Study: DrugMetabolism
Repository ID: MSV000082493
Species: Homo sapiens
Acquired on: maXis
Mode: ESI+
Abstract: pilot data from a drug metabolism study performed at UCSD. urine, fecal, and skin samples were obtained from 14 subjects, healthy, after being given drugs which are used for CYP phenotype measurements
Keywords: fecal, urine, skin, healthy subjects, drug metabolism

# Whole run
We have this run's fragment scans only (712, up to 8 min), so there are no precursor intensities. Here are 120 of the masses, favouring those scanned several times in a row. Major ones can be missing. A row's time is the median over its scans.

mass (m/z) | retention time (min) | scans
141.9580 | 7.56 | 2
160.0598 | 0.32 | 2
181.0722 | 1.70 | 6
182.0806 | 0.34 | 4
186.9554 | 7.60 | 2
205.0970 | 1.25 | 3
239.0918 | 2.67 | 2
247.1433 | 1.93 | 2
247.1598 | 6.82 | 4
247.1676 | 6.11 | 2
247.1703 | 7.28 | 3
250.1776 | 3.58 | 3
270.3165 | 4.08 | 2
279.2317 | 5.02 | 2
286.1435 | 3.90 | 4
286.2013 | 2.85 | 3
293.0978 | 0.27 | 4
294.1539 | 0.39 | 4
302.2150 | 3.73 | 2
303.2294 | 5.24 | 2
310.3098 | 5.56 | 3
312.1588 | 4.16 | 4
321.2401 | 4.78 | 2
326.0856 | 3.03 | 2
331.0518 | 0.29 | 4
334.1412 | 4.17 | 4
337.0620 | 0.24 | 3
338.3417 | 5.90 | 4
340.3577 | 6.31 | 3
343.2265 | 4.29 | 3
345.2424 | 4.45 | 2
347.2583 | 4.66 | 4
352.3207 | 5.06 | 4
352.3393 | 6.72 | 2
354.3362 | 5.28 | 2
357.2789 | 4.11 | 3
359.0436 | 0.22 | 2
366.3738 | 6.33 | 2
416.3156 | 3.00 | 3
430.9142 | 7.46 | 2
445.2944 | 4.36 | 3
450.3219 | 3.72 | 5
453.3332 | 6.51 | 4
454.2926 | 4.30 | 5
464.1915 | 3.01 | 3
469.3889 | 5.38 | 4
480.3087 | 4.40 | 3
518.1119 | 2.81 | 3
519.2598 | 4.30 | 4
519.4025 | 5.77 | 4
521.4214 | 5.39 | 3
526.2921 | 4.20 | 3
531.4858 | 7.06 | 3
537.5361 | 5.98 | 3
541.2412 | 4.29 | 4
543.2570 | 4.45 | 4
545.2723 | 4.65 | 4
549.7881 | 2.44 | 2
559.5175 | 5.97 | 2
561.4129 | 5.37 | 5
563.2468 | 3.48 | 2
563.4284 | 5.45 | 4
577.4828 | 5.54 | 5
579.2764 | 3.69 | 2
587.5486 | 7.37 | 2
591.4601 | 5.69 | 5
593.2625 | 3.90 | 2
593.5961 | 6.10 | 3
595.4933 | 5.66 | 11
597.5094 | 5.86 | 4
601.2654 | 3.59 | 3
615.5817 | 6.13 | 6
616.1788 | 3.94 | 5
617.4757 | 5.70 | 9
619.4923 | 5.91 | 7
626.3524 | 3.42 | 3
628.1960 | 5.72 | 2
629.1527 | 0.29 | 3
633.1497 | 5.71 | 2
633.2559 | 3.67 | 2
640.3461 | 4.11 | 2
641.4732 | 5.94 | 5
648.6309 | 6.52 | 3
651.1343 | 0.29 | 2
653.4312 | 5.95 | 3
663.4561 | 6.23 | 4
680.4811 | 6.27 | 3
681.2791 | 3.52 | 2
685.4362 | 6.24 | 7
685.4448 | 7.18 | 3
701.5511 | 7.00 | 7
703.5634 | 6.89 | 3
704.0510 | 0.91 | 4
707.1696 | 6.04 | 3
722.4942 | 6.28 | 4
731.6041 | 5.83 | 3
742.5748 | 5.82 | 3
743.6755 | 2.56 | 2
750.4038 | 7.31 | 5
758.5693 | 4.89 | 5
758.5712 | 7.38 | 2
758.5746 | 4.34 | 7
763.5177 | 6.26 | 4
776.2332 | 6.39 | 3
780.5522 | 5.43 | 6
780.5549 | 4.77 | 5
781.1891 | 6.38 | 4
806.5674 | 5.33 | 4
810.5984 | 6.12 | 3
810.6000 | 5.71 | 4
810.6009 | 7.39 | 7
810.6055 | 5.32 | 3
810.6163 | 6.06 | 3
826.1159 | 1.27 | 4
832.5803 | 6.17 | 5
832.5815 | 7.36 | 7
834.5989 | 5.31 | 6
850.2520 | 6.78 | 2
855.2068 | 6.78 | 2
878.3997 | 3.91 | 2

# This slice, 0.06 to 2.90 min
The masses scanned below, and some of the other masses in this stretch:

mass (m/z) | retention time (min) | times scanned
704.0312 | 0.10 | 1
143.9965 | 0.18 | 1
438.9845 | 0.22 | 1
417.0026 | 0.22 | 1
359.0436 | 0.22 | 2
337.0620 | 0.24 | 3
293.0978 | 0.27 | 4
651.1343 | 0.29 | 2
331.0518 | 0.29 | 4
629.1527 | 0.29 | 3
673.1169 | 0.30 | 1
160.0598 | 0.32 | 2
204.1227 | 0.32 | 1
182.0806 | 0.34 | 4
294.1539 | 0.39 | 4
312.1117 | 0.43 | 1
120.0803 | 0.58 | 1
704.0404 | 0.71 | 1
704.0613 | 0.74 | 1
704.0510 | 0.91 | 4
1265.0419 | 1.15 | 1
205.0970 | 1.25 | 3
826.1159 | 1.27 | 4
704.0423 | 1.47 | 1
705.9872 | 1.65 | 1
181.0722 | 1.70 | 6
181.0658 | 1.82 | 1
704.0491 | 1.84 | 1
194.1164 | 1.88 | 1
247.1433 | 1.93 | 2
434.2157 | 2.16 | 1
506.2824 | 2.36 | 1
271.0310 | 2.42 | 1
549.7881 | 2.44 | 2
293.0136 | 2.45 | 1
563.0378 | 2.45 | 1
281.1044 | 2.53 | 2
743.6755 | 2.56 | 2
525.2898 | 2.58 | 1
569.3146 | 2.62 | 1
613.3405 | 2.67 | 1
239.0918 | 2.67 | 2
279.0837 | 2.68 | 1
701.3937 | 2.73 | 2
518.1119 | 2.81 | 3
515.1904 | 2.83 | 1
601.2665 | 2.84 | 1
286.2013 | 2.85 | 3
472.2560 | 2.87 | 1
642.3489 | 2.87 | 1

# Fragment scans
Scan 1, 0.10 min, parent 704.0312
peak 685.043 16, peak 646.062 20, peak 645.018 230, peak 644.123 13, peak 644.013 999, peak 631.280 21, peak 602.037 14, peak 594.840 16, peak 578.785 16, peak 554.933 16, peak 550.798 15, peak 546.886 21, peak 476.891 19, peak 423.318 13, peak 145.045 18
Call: Formula C18H20F3N3O21S ([M+H]+), rings plus double bonds: 9. No structure assigned.
Assigned peaks:
644.013 C16H17F3N3O19S+

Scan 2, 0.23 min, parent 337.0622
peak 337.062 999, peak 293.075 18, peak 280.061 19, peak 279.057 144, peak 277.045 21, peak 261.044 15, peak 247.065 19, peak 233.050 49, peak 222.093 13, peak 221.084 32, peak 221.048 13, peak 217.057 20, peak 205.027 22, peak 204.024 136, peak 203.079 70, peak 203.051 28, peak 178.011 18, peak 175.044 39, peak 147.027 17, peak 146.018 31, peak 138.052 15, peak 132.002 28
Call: Ion formula probably C10H9N8O6+. A better scan would help confirm this.
Assigned peaks:
277.045 C8H5N8O4+
279.057 C8H7N8O4+
293.075 C9H9N8O4+
337.062 C10H9N8O6+ (precursor)

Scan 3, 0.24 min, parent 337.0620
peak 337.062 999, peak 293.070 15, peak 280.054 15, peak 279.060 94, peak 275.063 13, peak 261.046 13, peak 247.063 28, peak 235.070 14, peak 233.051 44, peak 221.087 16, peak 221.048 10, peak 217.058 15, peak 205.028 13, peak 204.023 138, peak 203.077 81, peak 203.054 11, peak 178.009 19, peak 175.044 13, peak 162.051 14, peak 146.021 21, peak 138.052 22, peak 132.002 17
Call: Losses from the precursor: CO2 to 293.070. Tentative formulas, best first: C9H13N4O10+ 0.09. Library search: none.

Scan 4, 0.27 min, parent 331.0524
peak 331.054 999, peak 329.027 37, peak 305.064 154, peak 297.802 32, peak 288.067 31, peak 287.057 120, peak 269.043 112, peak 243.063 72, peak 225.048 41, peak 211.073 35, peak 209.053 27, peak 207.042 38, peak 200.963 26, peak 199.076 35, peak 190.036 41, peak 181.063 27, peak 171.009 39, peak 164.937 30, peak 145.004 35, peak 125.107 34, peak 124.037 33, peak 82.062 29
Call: Ion formula probably C10H16KN2O8+. Another ion of the same compound would help confirm this.

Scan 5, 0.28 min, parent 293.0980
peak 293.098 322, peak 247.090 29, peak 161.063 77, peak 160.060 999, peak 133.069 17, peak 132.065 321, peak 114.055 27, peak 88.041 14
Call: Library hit: EDTA; C10H16N2O8; [M+H]+; O=C(O)CN(CCN(CC(=O)O)CC(=O)O)CC(=O)O.
Assigned peaks:
114.055 C5H8NO2+
132.065 C5H10NO3+
160.060 C6H10NO4+ from *CCN(CC(=O)O)CC(=O)O
247.090 C9H15N2O6+
293.098 C10H17N2O8+ (precursor)

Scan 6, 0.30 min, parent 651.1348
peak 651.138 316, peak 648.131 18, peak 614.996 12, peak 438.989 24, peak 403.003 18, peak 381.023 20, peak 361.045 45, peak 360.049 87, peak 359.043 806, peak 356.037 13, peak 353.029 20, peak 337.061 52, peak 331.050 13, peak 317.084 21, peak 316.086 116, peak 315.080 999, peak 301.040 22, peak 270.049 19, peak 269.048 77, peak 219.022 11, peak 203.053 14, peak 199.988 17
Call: Tentative formulas, best first: C32H27O15+ 0.38. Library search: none.

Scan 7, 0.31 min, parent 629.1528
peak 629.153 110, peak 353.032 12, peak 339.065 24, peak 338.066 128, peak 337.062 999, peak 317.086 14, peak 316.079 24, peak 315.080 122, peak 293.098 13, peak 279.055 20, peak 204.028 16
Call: Tentative formulas, best first: C30H29O15+ 0.23. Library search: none.

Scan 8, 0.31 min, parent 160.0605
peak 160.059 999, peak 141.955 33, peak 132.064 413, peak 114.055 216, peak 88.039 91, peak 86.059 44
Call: Ion formula C6H10NO4+; adduct and structure open. A better scan would help confirm this.
Candidates, with the chance of each:
2-(2-oxomorpholin-4-yl)acetic acid, O=C(O)CN1CCOC(=O)C1 as [M+H]+ 0.09
N-(2-hydroxyethyl)iminodiacetic acid, O=C(O)CN(CCO)CC(=O)O as [M+H-H2O]+ 0.06
other 0.85
Assigned peaks:
86.059 C4H8NO+
88.039 C3H6NO2+
114.055 C5H8NO2+
132.064 C5H10NO3+
160.059 C6H10NO4+ (precursor)

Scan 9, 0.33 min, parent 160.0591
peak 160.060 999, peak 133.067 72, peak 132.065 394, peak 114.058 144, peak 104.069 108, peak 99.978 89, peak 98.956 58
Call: Ion formula C6H10NO4+; adduct and structure open. May be an in-source fragment.
Assigned peaks:
104.069 C4H10NO2+
132.065 C5H10NO3+
160.060 C6H10NO4+ (precursor)

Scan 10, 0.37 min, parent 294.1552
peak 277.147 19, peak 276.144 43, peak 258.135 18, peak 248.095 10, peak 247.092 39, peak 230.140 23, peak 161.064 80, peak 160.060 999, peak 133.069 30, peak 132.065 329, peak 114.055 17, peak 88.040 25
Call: Likely formula C12H23NO7 ([M+H]+, ion C12H24NO7+).
Assigned peaks:
132.065 C5H10NO3+
160.060 C6H10NO4+
276.144 C12H22NO6+

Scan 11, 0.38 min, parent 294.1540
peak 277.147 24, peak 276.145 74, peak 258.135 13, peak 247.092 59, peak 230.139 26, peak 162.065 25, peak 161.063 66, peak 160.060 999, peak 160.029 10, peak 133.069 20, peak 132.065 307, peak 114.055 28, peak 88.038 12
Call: Likely formula C12H23NO7 ([M+H]+, ion C12H24NO7+).
Assigned peaks:
132.065 C5H10NO3+
160.060 C6H10NO4+
276.145 C12H22NO6+

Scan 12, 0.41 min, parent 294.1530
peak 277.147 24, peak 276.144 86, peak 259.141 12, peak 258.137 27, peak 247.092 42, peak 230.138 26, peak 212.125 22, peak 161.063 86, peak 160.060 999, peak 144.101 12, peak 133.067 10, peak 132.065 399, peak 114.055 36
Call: Likely formula C12H23NO7 ([M+H]+, ion C12H24NO7+).
Assigned peaks:
132.065 C5H10NO3+
160.060 C6H10NO4+
276.144 C12H22NO6+

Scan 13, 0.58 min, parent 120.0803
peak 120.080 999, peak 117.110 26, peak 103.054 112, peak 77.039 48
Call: Ion formula C8H10N+; adduct and structure open.
Assigned peaks:
77.039 C6H5+
103.054 C8H7+
120.080 C8H10N+ (precursor)

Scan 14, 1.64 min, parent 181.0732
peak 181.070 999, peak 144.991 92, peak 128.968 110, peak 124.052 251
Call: Ion formula C7H9N4O2+; adduct and structure open. A better scan would help confirm this.

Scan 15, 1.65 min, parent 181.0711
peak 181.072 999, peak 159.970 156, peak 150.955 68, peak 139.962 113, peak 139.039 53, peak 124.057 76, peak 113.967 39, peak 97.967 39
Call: Ion formula C7H9N4O2+; adduct and structure open. A better scan would help confirm this.

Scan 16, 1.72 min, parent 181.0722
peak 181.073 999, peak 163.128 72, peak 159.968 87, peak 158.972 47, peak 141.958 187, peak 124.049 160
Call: Ion formula probably C7H9N4O2+.

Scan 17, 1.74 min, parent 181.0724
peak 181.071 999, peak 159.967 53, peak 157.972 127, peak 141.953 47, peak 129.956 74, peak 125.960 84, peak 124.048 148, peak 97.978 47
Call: Ion formula C7H9N4O2+; adduct and structure open. A better scan would help confirm this.

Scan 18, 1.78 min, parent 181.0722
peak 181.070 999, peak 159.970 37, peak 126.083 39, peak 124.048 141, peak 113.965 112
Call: Ion formula probably C7H9N4O2+.

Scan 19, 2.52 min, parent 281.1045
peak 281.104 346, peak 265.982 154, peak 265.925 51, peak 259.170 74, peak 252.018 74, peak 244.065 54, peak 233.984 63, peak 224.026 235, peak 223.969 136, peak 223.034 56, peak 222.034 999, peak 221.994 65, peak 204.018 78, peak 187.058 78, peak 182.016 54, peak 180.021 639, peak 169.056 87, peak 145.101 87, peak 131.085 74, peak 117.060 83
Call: Ion formula probably C14H18ClN2O2+. A better scan would help confirm this. Much of the strong signal is not assigned to this ion.

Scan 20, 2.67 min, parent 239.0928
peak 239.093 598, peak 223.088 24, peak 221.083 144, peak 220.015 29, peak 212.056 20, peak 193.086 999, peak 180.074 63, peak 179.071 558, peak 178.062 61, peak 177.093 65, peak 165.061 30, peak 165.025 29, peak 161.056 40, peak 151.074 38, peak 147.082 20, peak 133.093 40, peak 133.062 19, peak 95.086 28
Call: Likely formula C12H14O5 ([M+H]+, ion C12H15O5+). A better scan would help confirm this.
Candidates for C12H14O5 [M+H]+, with the chance of each:
3-carboxy-4-methyl-5-propylene-2-furanpropanoic acid, CC=Cc1oc(CCC(=O)O)c(C(=O)O)c1C 0.32
3,4-dimethyl-5-carboxyethyl-2-furanacrylic acid, Cc1c(C=CC(=O)O)oc(CCC(=O)O)c1C 0.13
CC1=CC(=O)C(CC(=O)O)(CC(=O)O)C(C)=C1 0.03
CC1=CC=C(C)C(CC(=O)O)(CC(=O)O)C1=O 0.03
other 0.49
Assigned peaks:
179.071 C10H11O3+
193.086 C11H13O3+
239.093 C12H15O5+ (precursor)

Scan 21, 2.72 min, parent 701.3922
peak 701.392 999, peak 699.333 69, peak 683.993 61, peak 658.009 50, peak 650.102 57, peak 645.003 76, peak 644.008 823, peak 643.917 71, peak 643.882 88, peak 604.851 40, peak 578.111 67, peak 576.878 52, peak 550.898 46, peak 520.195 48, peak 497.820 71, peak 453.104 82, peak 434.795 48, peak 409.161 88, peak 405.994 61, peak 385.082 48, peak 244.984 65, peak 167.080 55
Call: Ion formula C30H62NaO16+; adduct and structure open. Another ion of the same compound would help confirm this.

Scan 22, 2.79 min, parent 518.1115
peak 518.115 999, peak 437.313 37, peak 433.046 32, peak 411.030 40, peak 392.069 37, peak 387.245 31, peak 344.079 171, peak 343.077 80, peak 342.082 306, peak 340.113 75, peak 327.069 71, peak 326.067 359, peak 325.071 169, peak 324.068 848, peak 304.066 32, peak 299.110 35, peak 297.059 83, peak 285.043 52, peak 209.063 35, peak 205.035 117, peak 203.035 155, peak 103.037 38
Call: [M+H]+ of C24H21ClFN3O7; a weak lead is 1-hydroxymidazolam beta-glucuronide, O=C(O)C1OC(OCc2ncc3n2-c2ccc(Cl)cc2C(c2ccccc2F)=NC3)C(O)C(O)C1O or something close to it.
Assigned peaks:
297.059 C17H11ClFN2+
299.110 C14H19O7+
342.082 C18H14ClFN3O+
518.115 C24H22ClFN3O7+ (precursor)

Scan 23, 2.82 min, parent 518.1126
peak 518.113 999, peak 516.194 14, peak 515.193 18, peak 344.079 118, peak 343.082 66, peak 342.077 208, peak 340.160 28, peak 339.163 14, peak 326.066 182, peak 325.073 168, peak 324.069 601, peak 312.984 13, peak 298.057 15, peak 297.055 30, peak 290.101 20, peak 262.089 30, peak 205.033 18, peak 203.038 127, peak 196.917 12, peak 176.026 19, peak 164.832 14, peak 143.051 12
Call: [M+H]+ of C24H21ClFN3O7; a weak lead is 1-hydroxymidazolam beta-glucuronide, O=C(O)C1OC(OCc2ncc3n2-c2ccc(Cl)cc2C(c2ccccc2F)=NC3)C(O)C(O)C1O or something close to it.

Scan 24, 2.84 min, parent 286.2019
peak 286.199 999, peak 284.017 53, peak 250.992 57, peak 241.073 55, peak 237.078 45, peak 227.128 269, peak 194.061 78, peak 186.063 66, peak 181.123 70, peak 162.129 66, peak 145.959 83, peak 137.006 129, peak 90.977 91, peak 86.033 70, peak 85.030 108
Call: Ion formula C15H28NO4+; adduct and structure open. A better scan would help confirm this.

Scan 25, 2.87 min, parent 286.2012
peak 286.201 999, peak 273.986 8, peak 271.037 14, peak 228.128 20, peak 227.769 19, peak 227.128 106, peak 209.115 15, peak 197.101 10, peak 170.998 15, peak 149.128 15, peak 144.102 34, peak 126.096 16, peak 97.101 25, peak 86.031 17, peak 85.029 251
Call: CAR 8:1, C15H27NO4, [M+H]+; acylcarnitine by its class-specific fragments.
Assigned peaks:
85.029 C4H5O2+
97.101 C7H13+
144.102 C7H14NO2+
209.115 C12H17O3+
227.128 C12H19O4+
286.201 C15H28NO4+ (precursor)

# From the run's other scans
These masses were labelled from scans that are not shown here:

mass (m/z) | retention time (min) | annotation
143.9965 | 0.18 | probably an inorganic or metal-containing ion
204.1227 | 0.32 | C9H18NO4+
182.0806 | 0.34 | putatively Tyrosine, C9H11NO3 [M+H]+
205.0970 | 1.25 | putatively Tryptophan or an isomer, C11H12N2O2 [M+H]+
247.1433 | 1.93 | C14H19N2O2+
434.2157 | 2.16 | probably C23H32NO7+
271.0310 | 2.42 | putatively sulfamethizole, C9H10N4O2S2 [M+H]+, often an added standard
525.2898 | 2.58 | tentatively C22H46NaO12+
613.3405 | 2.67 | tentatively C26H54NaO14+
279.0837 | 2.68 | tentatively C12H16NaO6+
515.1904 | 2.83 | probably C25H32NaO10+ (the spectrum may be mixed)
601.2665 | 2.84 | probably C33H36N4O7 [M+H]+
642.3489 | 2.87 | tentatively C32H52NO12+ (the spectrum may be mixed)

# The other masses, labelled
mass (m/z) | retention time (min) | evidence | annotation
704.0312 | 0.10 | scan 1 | probably C18H20F3N3O21S [M+H]+
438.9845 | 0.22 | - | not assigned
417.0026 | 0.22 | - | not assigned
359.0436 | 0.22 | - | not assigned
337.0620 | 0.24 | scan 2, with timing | tentatively C10H9N8O6+, though it may just be [M+2Na-H]+ of the molecule that gives 293.0978 (putatively EDTA), usually a lab contaminant
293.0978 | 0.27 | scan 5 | putatively EDTA, C10H16N2O8 [M+H]+, usually a lab contaminant
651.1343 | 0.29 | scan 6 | not assigned
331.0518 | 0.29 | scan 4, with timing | probably [M+K]+ of the molecule that gives 293.0978 (putatively EDTA), usually a lab contaminant
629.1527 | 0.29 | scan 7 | not assigned
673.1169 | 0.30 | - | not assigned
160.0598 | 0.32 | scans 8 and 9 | probably C6H10NO4+
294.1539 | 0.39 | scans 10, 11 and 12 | probably C12H23NO7 [M+H]+
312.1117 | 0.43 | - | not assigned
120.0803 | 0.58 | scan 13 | C8H10N+
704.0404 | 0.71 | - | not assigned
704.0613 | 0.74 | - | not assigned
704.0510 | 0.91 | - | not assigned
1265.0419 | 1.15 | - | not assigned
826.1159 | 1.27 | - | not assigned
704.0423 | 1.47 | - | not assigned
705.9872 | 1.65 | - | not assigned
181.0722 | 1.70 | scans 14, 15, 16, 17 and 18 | probably C7H9N4O2+
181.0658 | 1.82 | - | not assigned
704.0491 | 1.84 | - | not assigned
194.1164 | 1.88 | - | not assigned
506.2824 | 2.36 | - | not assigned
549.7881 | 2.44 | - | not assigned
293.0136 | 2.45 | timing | probably [M+Na]+ of the molecule that gives 271.0310 (putatively sulfamethizole), often an added standard
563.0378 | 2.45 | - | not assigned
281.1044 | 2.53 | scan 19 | tentatively C14H18ClN2O2+ (the spectrum may be mixed)
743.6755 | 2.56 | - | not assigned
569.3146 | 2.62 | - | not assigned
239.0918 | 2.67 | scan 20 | probably C12H14O5 [M+H]+
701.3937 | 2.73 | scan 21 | probably C30H62NaO16+
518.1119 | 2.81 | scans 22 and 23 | tentatively 1-hydroxymidazolam beta-glucuronide or an isomer, C24H21ClFN3O7 [M+H]+
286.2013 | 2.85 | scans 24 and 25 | CAR 8:1, C15H27NO4 [M+H]+
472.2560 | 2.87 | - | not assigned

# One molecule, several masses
- At 0.27 min, 2 masses probably come from one molecule, putatively EDTA (C10H16N2O8), usually a lab contaminant: 293.0978 [M+H]+ and 331.0518 [M+K]+.
- At 2.42 min, 2 masses probably come from one molecule, putatively sulfamethizole (C9H10N4O2S2), often an added standard: 271.0310 [M+H]+ and 293.0136 [M+Na]+.